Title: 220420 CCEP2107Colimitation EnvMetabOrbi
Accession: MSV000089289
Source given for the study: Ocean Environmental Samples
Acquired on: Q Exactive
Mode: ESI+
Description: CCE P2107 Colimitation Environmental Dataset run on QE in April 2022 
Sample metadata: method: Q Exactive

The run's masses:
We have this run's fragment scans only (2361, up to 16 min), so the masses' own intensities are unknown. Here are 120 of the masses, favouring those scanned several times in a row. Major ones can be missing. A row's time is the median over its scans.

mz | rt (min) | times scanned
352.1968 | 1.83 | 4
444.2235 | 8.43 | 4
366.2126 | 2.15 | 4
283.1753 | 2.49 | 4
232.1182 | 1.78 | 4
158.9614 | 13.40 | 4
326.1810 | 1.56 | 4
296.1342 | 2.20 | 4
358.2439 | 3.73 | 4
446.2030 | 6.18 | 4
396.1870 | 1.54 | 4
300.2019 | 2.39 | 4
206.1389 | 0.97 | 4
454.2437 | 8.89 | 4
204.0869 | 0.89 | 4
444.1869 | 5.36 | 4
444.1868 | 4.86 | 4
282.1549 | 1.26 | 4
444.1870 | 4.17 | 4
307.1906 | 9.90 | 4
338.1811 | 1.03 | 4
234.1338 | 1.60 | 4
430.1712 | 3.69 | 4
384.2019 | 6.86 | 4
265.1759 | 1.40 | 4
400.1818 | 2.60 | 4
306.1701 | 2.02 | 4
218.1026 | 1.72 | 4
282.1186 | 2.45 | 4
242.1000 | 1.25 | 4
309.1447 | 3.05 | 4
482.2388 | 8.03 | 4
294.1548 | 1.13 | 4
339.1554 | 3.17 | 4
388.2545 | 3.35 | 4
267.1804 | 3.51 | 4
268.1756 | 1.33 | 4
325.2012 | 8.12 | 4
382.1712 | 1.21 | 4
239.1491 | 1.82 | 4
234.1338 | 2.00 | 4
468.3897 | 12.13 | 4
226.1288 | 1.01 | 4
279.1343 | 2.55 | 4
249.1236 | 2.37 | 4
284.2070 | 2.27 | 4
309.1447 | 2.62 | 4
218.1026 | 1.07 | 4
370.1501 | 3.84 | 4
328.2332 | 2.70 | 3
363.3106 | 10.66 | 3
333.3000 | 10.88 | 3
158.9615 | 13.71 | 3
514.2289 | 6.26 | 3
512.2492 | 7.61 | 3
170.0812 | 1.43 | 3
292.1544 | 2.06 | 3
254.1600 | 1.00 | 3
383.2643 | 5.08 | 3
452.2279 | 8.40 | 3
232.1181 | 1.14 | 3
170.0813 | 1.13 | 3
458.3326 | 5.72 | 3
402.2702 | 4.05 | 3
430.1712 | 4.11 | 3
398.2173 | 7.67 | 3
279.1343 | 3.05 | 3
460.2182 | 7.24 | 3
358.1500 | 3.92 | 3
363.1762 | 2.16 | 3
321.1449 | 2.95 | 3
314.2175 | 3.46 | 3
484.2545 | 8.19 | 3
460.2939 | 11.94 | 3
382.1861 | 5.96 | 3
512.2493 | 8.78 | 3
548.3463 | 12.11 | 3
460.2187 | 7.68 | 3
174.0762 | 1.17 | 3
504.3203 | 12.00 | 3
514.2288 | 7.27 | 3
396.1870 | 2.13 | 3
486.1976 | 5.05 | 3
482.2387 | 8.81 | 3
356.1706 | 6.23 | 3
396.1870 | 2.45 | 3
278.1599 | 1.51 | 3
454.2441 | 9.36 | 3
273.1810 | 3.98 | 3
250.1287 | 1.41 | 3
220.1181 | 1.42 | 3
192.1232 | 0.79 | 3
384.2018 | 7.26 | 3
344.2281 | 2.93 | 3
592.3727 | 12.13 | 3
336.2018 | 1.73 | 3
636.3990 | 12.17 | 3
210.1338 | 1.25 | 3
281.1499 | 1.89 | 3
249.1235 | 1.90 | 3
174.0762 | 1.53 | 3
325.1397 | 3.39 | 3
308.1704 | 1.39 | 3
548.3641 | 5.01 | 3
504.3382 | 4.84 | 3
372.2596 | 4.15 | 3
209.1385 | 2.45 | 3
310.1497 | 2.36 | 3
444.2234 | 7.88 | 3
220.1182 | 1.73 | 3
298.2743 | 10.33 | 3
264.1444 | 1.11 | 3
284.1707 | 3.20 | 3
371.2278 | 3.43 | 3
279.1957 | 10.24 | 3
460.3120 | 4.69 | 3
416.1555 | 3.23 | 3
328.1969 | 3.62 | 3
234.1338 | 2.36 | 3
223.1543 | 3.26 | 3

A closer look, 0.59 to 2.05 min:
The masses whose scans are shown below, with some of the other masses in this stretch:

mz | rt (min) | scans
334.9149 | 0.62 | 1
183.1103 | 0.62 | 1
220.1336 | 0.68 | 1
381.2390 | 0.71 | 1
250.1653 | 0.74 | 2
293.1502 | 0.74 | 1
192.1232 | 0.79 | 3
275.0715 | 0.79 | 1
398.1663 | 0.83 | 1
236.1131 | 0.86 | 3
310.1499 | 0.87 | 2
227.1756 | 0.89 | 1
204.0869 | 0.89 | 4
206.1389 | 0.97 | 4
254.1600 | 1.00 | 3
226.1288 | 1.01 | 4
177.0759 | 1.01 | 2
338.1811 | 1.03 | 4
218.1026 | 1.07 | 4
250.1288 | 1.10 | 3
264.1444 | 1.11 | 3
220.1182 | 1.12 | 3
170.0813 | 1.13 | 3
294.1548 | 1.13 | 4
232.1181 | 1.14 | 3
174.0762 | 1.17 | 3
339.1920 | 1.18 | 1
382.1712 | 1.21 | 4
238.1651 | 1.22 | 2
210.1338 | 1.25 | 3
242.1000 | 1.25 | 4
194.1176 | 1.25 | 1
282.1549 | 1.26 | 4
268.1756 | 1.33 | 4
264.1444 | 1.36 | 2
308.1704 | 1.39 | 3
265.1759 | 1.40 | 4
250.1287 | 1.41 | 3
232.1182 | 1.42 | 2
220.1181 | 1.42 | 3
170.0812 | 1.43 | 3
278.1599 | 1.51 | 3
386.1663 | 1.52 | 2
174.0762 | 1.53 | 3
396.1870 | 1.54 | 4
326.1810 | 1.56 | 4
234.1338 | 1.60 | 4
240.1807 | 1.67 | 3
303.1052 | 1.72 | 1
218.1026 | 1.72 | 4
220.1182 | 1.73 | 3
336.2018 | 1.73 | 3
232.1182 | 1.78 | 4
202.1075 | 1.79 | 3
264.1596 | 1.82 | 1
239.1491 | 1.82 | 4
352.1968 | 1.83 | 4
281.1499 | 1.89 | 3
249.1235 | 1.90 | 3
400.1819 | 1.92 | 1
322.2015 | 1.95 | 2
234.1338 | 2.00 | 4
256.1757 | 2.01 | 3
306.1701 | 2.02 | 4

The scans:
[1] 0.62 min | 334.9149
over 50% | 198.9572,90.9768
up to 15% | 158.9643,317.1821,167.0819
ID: Likely inorganic or metal-containing ion.

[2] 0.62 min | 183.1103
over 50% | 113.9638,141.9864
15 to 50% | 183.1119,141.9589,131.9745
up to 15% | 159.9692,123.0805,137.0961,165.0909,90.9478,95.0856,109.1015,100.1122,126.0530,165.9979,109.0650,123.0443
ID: By mass alone: 100.1122 C6H14N+. No formula scored well. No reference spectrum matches.

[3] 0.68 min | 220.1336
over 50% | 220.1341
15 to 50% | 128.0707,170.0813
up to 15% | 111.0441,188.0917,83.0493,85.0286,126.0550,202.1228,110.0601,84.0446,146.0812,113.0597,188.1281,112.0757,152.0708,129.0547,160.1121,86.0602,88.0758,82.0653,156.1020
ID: Likely formula C13H17NO2 ([M+H]+, ion C13H18NO2+).
Fragment ions: 82.0653 C5H8N+; 83.0493 C5H7O+; 84.0446 C4H6NO+; 85.0286 C4H5O2+; 86.0602 C4H8NO+; 88.0758 C4H10NO+; 110.0601 C6H8NO+; 111.0441 C6H7O2+; 112.0757 C6H10NO+; 113.0597 C6H9O2+; 126.0550 C6H8NO2+ (loss of C7H10); 128.0707 C6H10NO2+ (loss of C7H8); 152.0708 C8H10NO2+ (loss of C5H8); 156.1020 C8H14NO2+ (loss of C5H4); 160.1121 C11H14N+ (loss of C2H4O2); 202.1228 C13H16NO+ (loss of H2O); 220.1341 C13H18NO2+ (precursor)

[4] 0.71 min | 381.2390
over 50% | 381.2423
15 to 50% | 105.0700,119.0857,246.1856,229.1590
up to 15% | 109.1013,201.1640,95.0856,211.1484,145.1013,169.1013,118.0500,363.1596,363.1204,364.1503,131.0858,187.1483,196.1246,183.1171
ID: Candidate ion formulas, none certain: C20H33N2O5+, score 0.55. Under C20H33N2O5+: assigned ions: 246.1856 C16H24NO+, 229.1590 C16H21O+, 201.1640 C15H21+, 187.1483 C14H19+, 183.1171 C14H15+, 169.1013 C13H13+, 145.1013 C11H13+, 131.0858 C10H11+, 119.0857 C9H11+, 118.0500 C4H8NO3+, 109.1013 C8H13+, 105.0700 C8H9+, 95.0856 C7H11+. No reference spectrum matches.

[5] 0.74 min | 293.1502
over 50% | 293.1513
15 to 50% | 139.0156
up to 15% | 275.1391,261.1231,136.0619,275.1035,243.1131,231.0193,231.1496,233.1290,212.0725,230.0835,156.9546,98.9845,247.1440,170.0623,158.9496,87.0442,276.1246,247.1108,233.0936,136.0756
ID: The ion is C15H21N2O4+. A better scan would help confirm this.

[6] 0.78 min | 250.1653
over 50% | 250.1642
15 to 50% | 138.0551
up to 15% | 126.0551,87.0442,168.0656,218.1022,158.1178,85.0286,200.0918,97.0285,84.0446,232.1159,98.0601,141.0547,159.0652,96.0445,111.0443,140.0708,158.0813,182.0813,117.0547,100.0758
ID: By mass alone: 158.1178 C8H16NO2+, 117.0547 C5H9O3+, 100.0758 C5H10NO+, 87.0442 C4H7O2+. No formula scored well. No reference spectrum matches.

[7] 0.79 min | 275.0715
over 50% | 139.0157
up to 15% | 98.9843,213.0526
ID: Candidate ion formulas, none certain: C8H20O6PS+, score 0.33; C13H16NaO3S+, score 0.09. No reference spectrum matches.

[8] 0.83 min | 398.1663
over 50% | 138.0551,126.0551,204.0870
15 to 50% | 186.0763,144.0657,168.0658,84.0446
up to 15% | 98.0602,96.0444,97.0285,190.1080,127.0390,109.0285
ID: Tentatively COC1C(O)C(CO)OC(OC2C(O)C(CO)OC(O)C2NC(C)=O)C1O or a related isomer (C15H27NO11, [M+H]+). Likely class: Organooxygen compounds.
Fragment ions: 84.0446 C4H6NO+; 96.0444 C5H6NO+; 97.0285 C5H5O2+; 98.0602 C5H8NO+; 109.0285 C6H5O2+; 126.0551 C6H8NO2+; 127.0390 C6H7O3+; 138.0551 C7H8NO2+; 144.0657 C6H10NO3+; 168.0658 C8H10NO3+; 186.0763 C8H12NO4+; 190.1080 C8H16NO4+; 204.0870 C8H14NO5+

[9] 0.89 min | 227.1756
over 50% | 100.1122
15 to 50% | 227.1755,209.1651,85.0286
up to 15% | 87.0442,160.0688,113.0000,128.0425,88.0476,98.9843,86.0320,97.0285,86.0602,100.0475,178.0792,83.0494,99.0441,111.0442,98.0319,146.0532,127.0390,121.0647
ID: Ion formula probably C12H23N2O2+.
Fragment ions: 83.0494 C5H7O+; 85.0286 C4H5O2+; 86.0602 C4H8NO+; 87.0442 C4H7O2+; 97.0285 C5H5O2+; 99.0441 C5H7O2+; 100.1122 C6H14N+; 111.0442 C6H7O2+; 121.0647 C8H9O+; 209.1651 C12H21N2O+ (loss of H2O); 227.1755 C12H23N2O2+ (precursor)

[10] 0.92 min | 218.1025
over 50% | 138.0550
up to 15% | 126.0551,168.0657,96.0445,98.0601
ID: Tentatively COC1C(CO)OC(O)C(NC(C)=O)C1O or a related isomer (C9H17NO6, [M+H-H2O]+). Likely class: Organooxygen compounds.
Structure candidates for C9H17NO6 [M+H-H2O]+, most likely first: COC1C(CO)OC(O)C(NC(C)=O)C1O 16%; COC1C(O)C(CO)OC(O)C1NC(C)=O 16%; COCC1OC(O)C(NC(C)=O)C(O)C1O 9%; Methyl 2-acetamido-2-deoxy-glucopyranoside, COC1OC(CO)C(O)C(O)C1NC(C)=O 7%; not listed 52%
Fragment ions: 96.0445 C5H6NO+; 98.0601 C5H8NO+; 126.0551 C6H8NO2+ (loss of C3H8O3); 138.0550 C7H8NO2+; 168.0657 C8H10NO3+

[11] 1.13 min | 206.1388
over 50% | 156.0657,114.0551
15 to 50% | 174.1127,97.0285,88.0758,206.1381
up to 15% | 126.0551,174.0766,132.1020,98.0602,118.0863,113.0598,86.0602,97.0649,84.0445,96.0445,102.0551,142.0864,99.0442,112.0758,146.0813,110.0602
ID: The ion is C9H20NO4+. Some main peaks are unassigned, so the spectrum may be mixed.

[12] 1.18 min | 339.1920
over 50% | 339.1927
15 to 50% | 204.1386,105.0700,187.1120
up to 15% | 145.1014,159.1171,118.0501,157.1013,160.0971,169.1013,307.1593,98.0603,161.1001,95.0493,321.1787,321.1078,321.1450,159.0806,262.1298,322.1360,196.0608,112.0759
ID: Candidate ion formulas, none certain: C17H27N2O5+, score 0.87. Top candidate: [M+H]+ of C17H26N2O5. Under C17H27N2O5+: assigned product ions: 204.1386 C13H18NO+, 196.0608 C9H10NO4+, 187.1120 C13H15O+, 169.1013 C13H13+, 160.0971 C7H14NO3+, 159.1171 C12H15+, 159.0806 C11H11O+, 157.1013 C12H13+, 145.1014 C11H13+, 118.0501 C4H8NO3+, 112.0759 C6H10NO+, 105.0700 C8H9+, 98.0603 C5H8NO+, 95.0493 C6H7O+. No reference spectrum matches.

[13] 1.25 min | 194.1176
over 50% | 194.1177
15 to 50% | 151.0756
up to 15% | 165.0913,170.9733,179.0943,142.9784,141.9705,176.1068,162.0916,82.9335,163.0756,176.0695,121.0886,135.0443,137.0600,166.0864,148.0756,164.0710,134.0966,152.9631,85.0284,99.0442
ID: Likely formula C11H15NO2 ([M+H]+, ion C11H16NO2+). Likely class: Tetrahydroisoquinolines.
Structure candidates for C11H15NO2 [M+H]+, most likely first: 7-methoxy-2-methyl-3,4-dihydro-1H-isoquinolin-6-ol, COc1cc2c(cc1O)CCN(C)C2 21%; Corypalline, COc1cc2c(cc1O)CN(C)CC2 15%; 5-methoxy-2-methyl-3,4-dihydro-1H-isoquinolin-7-ol, COc1cc(O)cc2c1CCN(C)C2 6%; n-methylsalsolinol, CC1c2cc(O)c(O)cc2CCN1C 4%; not listed 54%
Fragment ions: 85.0284 C4H5O2+; 99.0442 C5H7O2+ (loss of C6H9N); 121.0886 C8H11N+•; 134.0966 C9H12N+ (loss of C2H4O2); 135.0443 C8H7O2+ (loss of C3H9N); 137.0600 C8H9O2+ (loss of C3H7N); 148.0756 C9H10NO+ (loss of C2H6O); 151.0756 C9H11O2+ (loss of C2H5N); 162.0916 C10H12NO+ (loss of CH4O); 163.0756 C10H11O2+ (loss of CH5N); 164.0710 C9H10NO2+ (loss of C2H6); 165.0913 C10H13O2+ (loss of CH3N); 166.0864 C9H12NO2+ (loss of C2H4); 176.1068 C11H14NO+ (loss of H2O); 179.0943 C10H13NO2+•; 194.1177 C11H16NO2+ (precursor)

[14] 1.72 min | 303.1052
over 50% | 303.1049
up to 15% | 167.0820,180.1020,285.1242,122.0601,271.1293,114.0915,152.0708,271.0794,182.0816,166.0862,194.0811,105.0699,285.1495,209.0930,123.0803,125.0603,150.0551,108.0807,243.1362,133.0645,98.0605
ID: Ion formula probably C11H20NaO8+. Another ion of the same compound would help confirm this.

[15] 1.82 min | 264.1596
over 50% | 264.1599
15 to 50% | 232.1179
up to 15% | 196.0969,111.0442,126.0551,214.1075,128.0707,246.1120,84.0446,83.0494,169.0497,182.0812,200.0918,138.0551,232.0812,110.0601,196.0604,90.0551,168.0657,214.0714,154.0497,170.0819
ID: The ion is C15H22NO3+.
Fragment ions: 83.0494 C5H7O+; 84.0446 C4H6NO+; 90.0551 C3H8NO2+; 110.0601 C6H8NO+; 111.0442 C6H7O2+; 126.0551 C6H8NO2+; 128.0707 C6H10NO2+; 138.0551 C7H8NO2+; 154.0497 C7H8NO3+; 168.0657 C8H10NO3+ (loss of C7H12); 170.0819 C8H12NO3+ (loss of C7H10); 182.0812 C9H12NO3+ (loss of C6H10); 196.0969 C10H14NO3+ (loss of C5H8); 264.1599 C15H22NO3+ (precursor)

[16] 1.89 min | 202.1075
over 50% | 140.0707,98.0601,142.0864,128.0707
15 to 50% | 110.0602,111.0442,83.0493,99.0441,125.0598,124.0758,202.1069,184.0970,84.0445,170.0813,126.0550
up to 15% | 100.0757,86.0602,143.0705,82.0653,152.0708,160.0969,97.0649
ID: The ion is C9H16NO4+. Possibly formed in the source.
Fragment ions: 82.0653 C5H8N+; 83.0493 C5H7O+; 84.0445 C4H6NO+; 86.0602 C4H8NO+; 97.0649 C6H9O+; 98.0601 C5H8NO+; 99.0441 C5H7O2+; 100.0757 C5H10NO+; 110.0602 C6H8NO+ (loss of C3H8O3); 111.0442 C6H7O2+ (loss of C3H9NO2); 124.0758 C7H10NO+ (loss of C2H6O3); 125.0598 C7H9O2+ (loss of C2H7NO2); 126.0550 C6H8NO2+ (loss of C3H8O2); 128.0707 C6H10NO2+ (loss of C3H6O2); 140.0707 C7H10NO2+ (loss of C2H6O2); 142.0864 C7H12NO2+ (loss of C2H4O2); 143.0705 C7H11O3+ (loss of C2H5NO); 152.0708 C8H10NO2+; 160.0969 C7H14NO3+ (loss of C2H2O); 170.0813 C8H12NO3+ (loss of CH4O); 184.0970 C9H14NO3+ (loss of H2O); 202.1069 C9H16NO4+ (precursor)

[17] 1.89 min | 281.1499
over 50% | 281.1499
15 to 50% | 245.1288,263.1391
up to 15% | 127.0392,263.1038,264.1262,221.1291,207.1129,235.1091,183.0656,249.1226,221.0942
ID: The ion is C14H21N2O4+.
Structure candidates for C14H20N2O4 [M+H]+, most likely first: NCCCC(NC(Cc1ccccc1)C(=O)O)C(=O)O 16%; 2,5-bis(propylamino)terephthalic acid, CCCNc1cc(C(=O)O)c(NCCC)cc1C(=O)O 9%; not listed 75%
Fragment ions: 127.0392 C6H7O3+; 183.0656 C9H11O4+ (loss of C5H10N2); 207.1129 C11H15N2O2+ (loss of C3H6O2); 221.1291 C12H17N2O2+ (loss of C2H4O2); 245.1288 C14H17N2O2+ (loss of 2 H2O); 249.1226 C13H17N2O3+ (loss of CH4O); 263.1391 C14H19N2O3+ (loss of H2O); 281.1499 C14H21N2O4+ (precursor)

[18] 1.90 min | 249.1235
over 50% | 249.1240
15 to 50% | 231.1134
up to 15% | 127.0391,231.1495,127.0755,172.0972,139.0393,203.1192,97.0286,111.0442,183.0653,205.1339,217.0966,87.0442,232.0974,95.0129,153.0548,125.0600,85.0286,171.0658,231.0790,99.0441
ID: The ion is C13H17N2O3+.
Fragment ions: 85.0286 C4H5O2+; 87.0442 C4H7O2+; 95.0129 C5H3O2+; 97.0286 C5H5O2+; 99.0441 C5H7O2+; 111.0442 C6H7O2+; 125.0600 C7H9O2+; 127.0391 C6H7O3+; 127.0755 C7H11O2+; 139.0393 C7H7O3+; 153.0548 C8H9O3+ (loss of C5H8N2); 172.0972 C8H14NO3+ (loss of C5H3N); 205.1339 C12H17N2O+ (loss of CO2); 217.0966 C12H13N2O2+ (loss of CH4O); 231.1134 C13H15N2O2+ (loss of H2O); 232.0974 C13H14NO3+ (loss of NH3); 249.1240 C13H17N2O3+ (precursor)

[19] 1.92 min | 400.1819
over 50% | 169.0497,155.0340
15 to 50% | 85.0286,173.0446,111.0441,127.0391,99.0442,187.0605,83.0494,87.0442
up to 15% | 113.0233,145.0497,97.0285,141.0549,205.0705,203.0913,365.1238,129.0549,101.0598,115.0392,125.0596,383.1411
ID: Likely formula C15H26O11 ([M+NH4]+, ion C15H30NO11+). Likely class: Organooxygen compounds.
Fragment ions: 83.0494 C5H7O+; 85.0286 C4H5O2+; 87.0442 C4H7O2+; 97.0285 C5H5O2+; 99.0442 C5H7O2+; 101.0598 C5H9O2+; 111.0441 C6H7O2+; 113.0233 C5H5O3+; 115.0392 C5H7O3+; 125.0596 C7H9O2+; 127.0391 C6H7O3+; 129.0549 C6H9O3+; 141.0549 C7H9O3+; 145.0497 C6H9O4+; 155.0340 C7H7O4+; 169.0497 C8H9O4+; 173.0446 C7H9O5+; 187.0605 C8H11O5+; 203.0913 C9H15O5+; 205.0705 C8H13O6+

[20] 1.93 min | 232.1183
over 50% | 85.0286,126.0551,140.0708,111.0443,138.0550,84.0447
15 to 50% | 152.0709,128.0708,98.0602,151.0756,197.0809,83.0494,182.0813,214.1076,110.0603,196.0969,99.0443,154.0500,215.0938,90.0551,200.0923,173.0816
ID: The ion is C10H18NO5+.
Fragment ions: 83.0494 C5H7O+; 84.0447 C4H6NO+; 85.0286 C4H5O2+; 90.0551 C3H8NO2+; 98.0602 C5H8NO+; 99.0443 C5H7O2+; 110.0603 C6H8NO+; 111.0443 C6H7O2+; 126.0551 C6H8NO2+; 128.0708 C6H10NO2+; 138.0550 C7H8NO2+; 140.0708 C7H10NO2+ (loss of C3H8O3); 151.0756 C9H11O2+; 152.0709 C8H10NO2+; 154.0500 C7H8NO3+; 173.0816 C8H13O4+ (loss of C2H5NO); 182.0813 C9H12NO3+; 196.0969 C10H14NO3+ (loss of 2 H2O); 197.0809 C10H13O4+ (loss of H2O + NH3); 200.0923 C9H14NO4+ (loss of CH4O); 214.1076 C10H16NO4+ (loss of H2O)

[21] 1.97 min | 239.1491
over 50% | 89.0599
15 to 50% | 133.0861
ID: The ion is C10H23O6+. Likely class: Organooxygen compounds. Possibly formed in the source.
Fragment ions: 89.0599 C4H9O2+; 133.0861 C6H13O3+

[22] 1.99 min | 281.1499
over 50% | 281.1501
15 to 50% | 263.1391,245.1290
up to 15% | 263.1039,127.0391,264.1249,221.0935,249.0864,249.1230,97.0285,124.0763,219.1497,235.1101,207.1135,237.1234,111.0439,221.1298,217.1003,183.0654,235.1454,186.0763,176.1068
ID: The ion is C14H21N2O4+.
Structure candidates for C14H20N2O4 [M+H]+, most likely first: NCCCC(NC(Cc1ccccc1)C(=O)O)C(=O)O 15%; 2,5-bis(propylamino)terephthalic acid, CCCNc1cc(C(=O)O)c(NCCC)cc1C(=O)O 9%; not listed 76%
Fragment ions: 97.0285 C5H5O2+; 111.0439 C6H7O2+; 124.0763 C7H10NO+; 127.0391 C6H7O3+; 176.1068 C11H14NO+; 183.0654 C9H11O4+ (loss of C5H10N2); 186.0763 C8H12NO4+ (loss of C6H9N); 207.1135 C11H15N2O2+ (loss of C3H6O2); 219.1497 C13H19N2O+ (loss of CH2O3); 237.1234 C12H17N2O3+ (loss of C2H4O); 245.1290 C14H17N2O2+ (loss of 2 H2O); 249.1230 C13H17N2O3+ (loss of CH4O); 263.1391 C14H19N2O3+ (loss of H2O); 281.1501 C14H21N2O4+ (precursor)

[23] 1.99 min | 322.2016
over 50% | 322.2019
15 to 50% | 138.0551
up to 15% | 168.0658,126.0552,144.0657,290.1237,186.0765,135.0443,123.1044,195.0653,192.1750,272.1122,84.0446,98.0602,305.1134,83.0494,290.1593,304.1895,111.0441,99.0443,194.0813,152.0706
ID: The ion is C18H28NO4+.
Fragment ions: 83.0494 C5H7O+; 84.0446 C4H6NO+; 98.0602 C5H8NO+; 99.0443 C5H7O2+; 111.0441 C6H7O2+; 126.0552 C6H8NO2+; 135.0443 C8H7O2+; 138.0551 C7H8NO2+; 144.0657 C6H10NO3+; 152.0706 C8H10NO2+; 168.0658 C8H10NO3+; 186.0765 C8H12NO4+; 192.1750 C13H22N+; 194.0813 C10H12NO3+; 195.0653 C10H11O4+; 322.2019 C18H28NO4+ (precursor)

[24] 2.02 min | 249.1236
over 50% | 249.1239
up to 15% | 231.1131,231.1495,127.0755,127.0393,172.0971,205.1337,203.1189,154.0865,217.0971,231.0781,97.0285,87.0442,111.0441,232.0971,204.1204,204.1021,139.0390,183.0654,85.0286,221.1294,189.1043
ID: The ion is C13H17N2O3+.
Fragment ions: 85.0286 C4H5O2+; 87.0442 C4H7O2+; 97.0285 C5H5O2+; 111.0441 C6H7O2+; 127.0393 C6H7O3+; 127.0755 C7H11O2+; 139.0390 C7H7O3+; 154.0865 C8H12NO2+ (loss of C5H5NO); 172.0971 C8H14NO3+ (loss of C5H3N); 203.1189 C12H15N2O+ (loss of CH2O2); 204.1021 C12H14NO2+ (loss of CH3NO); 205.1337 C12H17N2O+ (loss of CO2); 217.0971 C12H13N2O2+ (loss of CH4O); 221.1294 C12H17N2O2+ (loss of CO); 231.1131 C13H15N2O2+ (loss of H2O); 232.0971 C13H14NO3+ (loss of NH3); 249.1239 C13H17N2O3+ (precursor)

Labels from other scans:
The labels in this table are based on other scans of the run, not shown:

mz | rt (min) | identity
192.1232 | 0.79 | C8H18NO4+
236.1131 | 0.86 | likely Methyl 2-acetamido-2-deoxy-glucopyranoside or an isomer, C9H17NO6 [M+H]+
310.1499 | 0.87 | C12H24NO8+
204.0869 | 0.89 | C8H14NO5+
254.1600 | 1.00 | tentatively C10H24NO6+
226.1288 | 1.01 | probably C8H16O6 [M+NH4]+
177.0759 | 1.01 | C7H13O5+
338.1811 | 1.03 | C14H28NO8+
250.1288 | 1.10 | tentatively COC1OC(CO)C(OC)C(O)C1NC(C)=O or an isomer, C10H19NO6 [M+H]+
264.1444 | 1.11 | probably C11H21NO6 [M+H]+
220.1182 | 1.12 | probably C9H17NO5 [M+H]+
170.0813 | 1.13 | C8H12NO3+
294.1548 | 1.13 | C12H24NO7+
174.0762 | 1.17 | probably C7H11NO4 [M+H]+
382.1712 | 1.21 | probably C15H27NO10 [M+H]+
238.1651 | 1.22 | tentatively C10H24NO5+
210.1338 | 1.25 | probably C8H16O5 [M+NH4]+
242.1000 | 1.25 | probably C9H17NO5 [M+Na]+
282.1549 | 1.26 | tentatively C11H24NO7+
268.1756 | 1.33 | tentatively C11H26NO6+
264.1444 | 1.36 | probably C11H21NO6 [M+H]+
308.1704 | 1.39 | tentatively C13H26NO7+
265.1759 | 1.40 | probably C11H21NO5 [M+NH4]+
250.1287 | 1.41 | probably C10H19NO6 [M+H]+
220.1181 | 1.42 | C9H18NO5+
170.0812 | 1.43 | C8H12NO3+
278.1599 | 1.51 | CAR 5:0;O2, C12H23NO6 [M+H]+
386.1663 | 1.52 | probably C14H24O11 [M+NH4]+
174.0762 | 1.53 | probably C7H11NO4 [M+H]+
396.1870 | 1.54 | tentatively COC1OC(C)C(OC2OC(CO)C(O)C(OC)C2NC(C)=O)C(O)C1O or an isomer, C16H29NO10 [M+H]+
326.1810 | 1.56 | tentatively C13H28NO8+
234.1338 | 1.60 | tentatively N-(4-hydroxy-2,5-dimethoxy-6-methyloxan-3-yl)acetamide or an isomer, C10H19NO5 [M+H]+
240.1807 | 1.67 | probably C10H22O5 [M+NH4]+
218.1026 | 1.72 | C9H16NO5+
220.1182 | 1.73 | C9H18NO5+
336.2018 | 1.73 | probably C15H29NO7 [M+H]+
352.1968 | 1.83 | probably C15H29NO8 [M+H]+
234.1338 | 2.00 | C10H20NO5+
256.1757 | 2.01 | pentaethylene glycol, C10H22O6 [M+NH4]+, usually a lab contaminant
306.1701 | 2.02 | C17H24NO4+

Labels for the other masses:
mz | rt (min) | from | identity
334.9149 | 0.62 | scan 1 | probably an inorganic or metal-containing ion
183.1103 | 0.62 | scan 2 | unknown
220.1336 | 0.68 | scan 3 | probably C13H17NO2 [M+H]+
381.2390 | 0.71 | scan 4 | unknown
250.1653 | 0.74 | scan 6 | unknown
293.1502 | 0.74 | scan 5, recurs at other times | probably C15H21N2O4+ (perhaps background, or a peak's tail)
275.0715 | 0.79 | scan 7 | unknown
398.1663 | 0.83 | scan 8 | tentatively COC1C(O)C(CO)OC(OC2C(O)C(CO)OC(O)C2NC(C)=O)C1O or an isomer, C15H27NO11 [M+H]+
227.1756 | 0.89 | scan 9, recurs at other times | tentatively C12H23N2O2+ (perhaps background, or a peak's tail)
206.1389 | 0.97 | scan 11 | probably C9H20NO4+ (the spectrum may be mixed)
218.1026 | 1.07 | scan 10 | tentatively COC1C(CO)OC(O)C(NC(C)=O)C1O or an isomer, C9H17NO6 [M+H-H2O]+
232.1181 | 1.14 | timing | probably [M+H-H2O]+ of the molecule that gives 250.1288 (tentatively COC1OC(CO)C(OC)C(O)C1NC(C)=O or an isomer)
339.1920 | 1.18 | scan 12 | unknown
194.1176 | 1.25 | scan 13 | probably C11H15NO2 [M+H]+
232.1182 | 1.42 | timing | probably [M+H-H2O]+ of the molecule that gives 250.1287 (C10H19NO6)
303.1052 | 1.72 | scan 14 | tentatively C11H20NaO8+
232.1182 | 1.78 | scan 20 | C10H18NO5+
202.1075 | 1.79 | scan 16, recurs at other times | C9H16NO4+ (perhaps background, or a peak's tail)
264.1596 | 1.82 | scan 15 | C15H22NO3+
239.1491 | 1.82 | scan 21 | C10H23O6+
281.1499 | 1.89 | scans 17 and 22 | C14H21N2O4+
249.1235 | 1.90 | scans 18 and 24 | C13H17N2O3+
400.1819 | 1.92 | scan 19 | probably C15H26O11 [M+NH4]+
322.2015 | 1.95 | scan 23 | C18H28NO4+

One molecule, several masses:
- At 1.10 min, 2 masses probably come from one molecule, tentatively COC1OC(CO)C(OC)C(O)C1NC(C)=O or an isomer (C10H19NO6): 250.1288 [M+H]+ and 232.1181 [M+H-H2O]+.
- At 1.41 min, 2 masses probably come from one molecule, C10H19NO6: 250.1287 [M+H]+ and 232.1182 [M+H-H2O]+.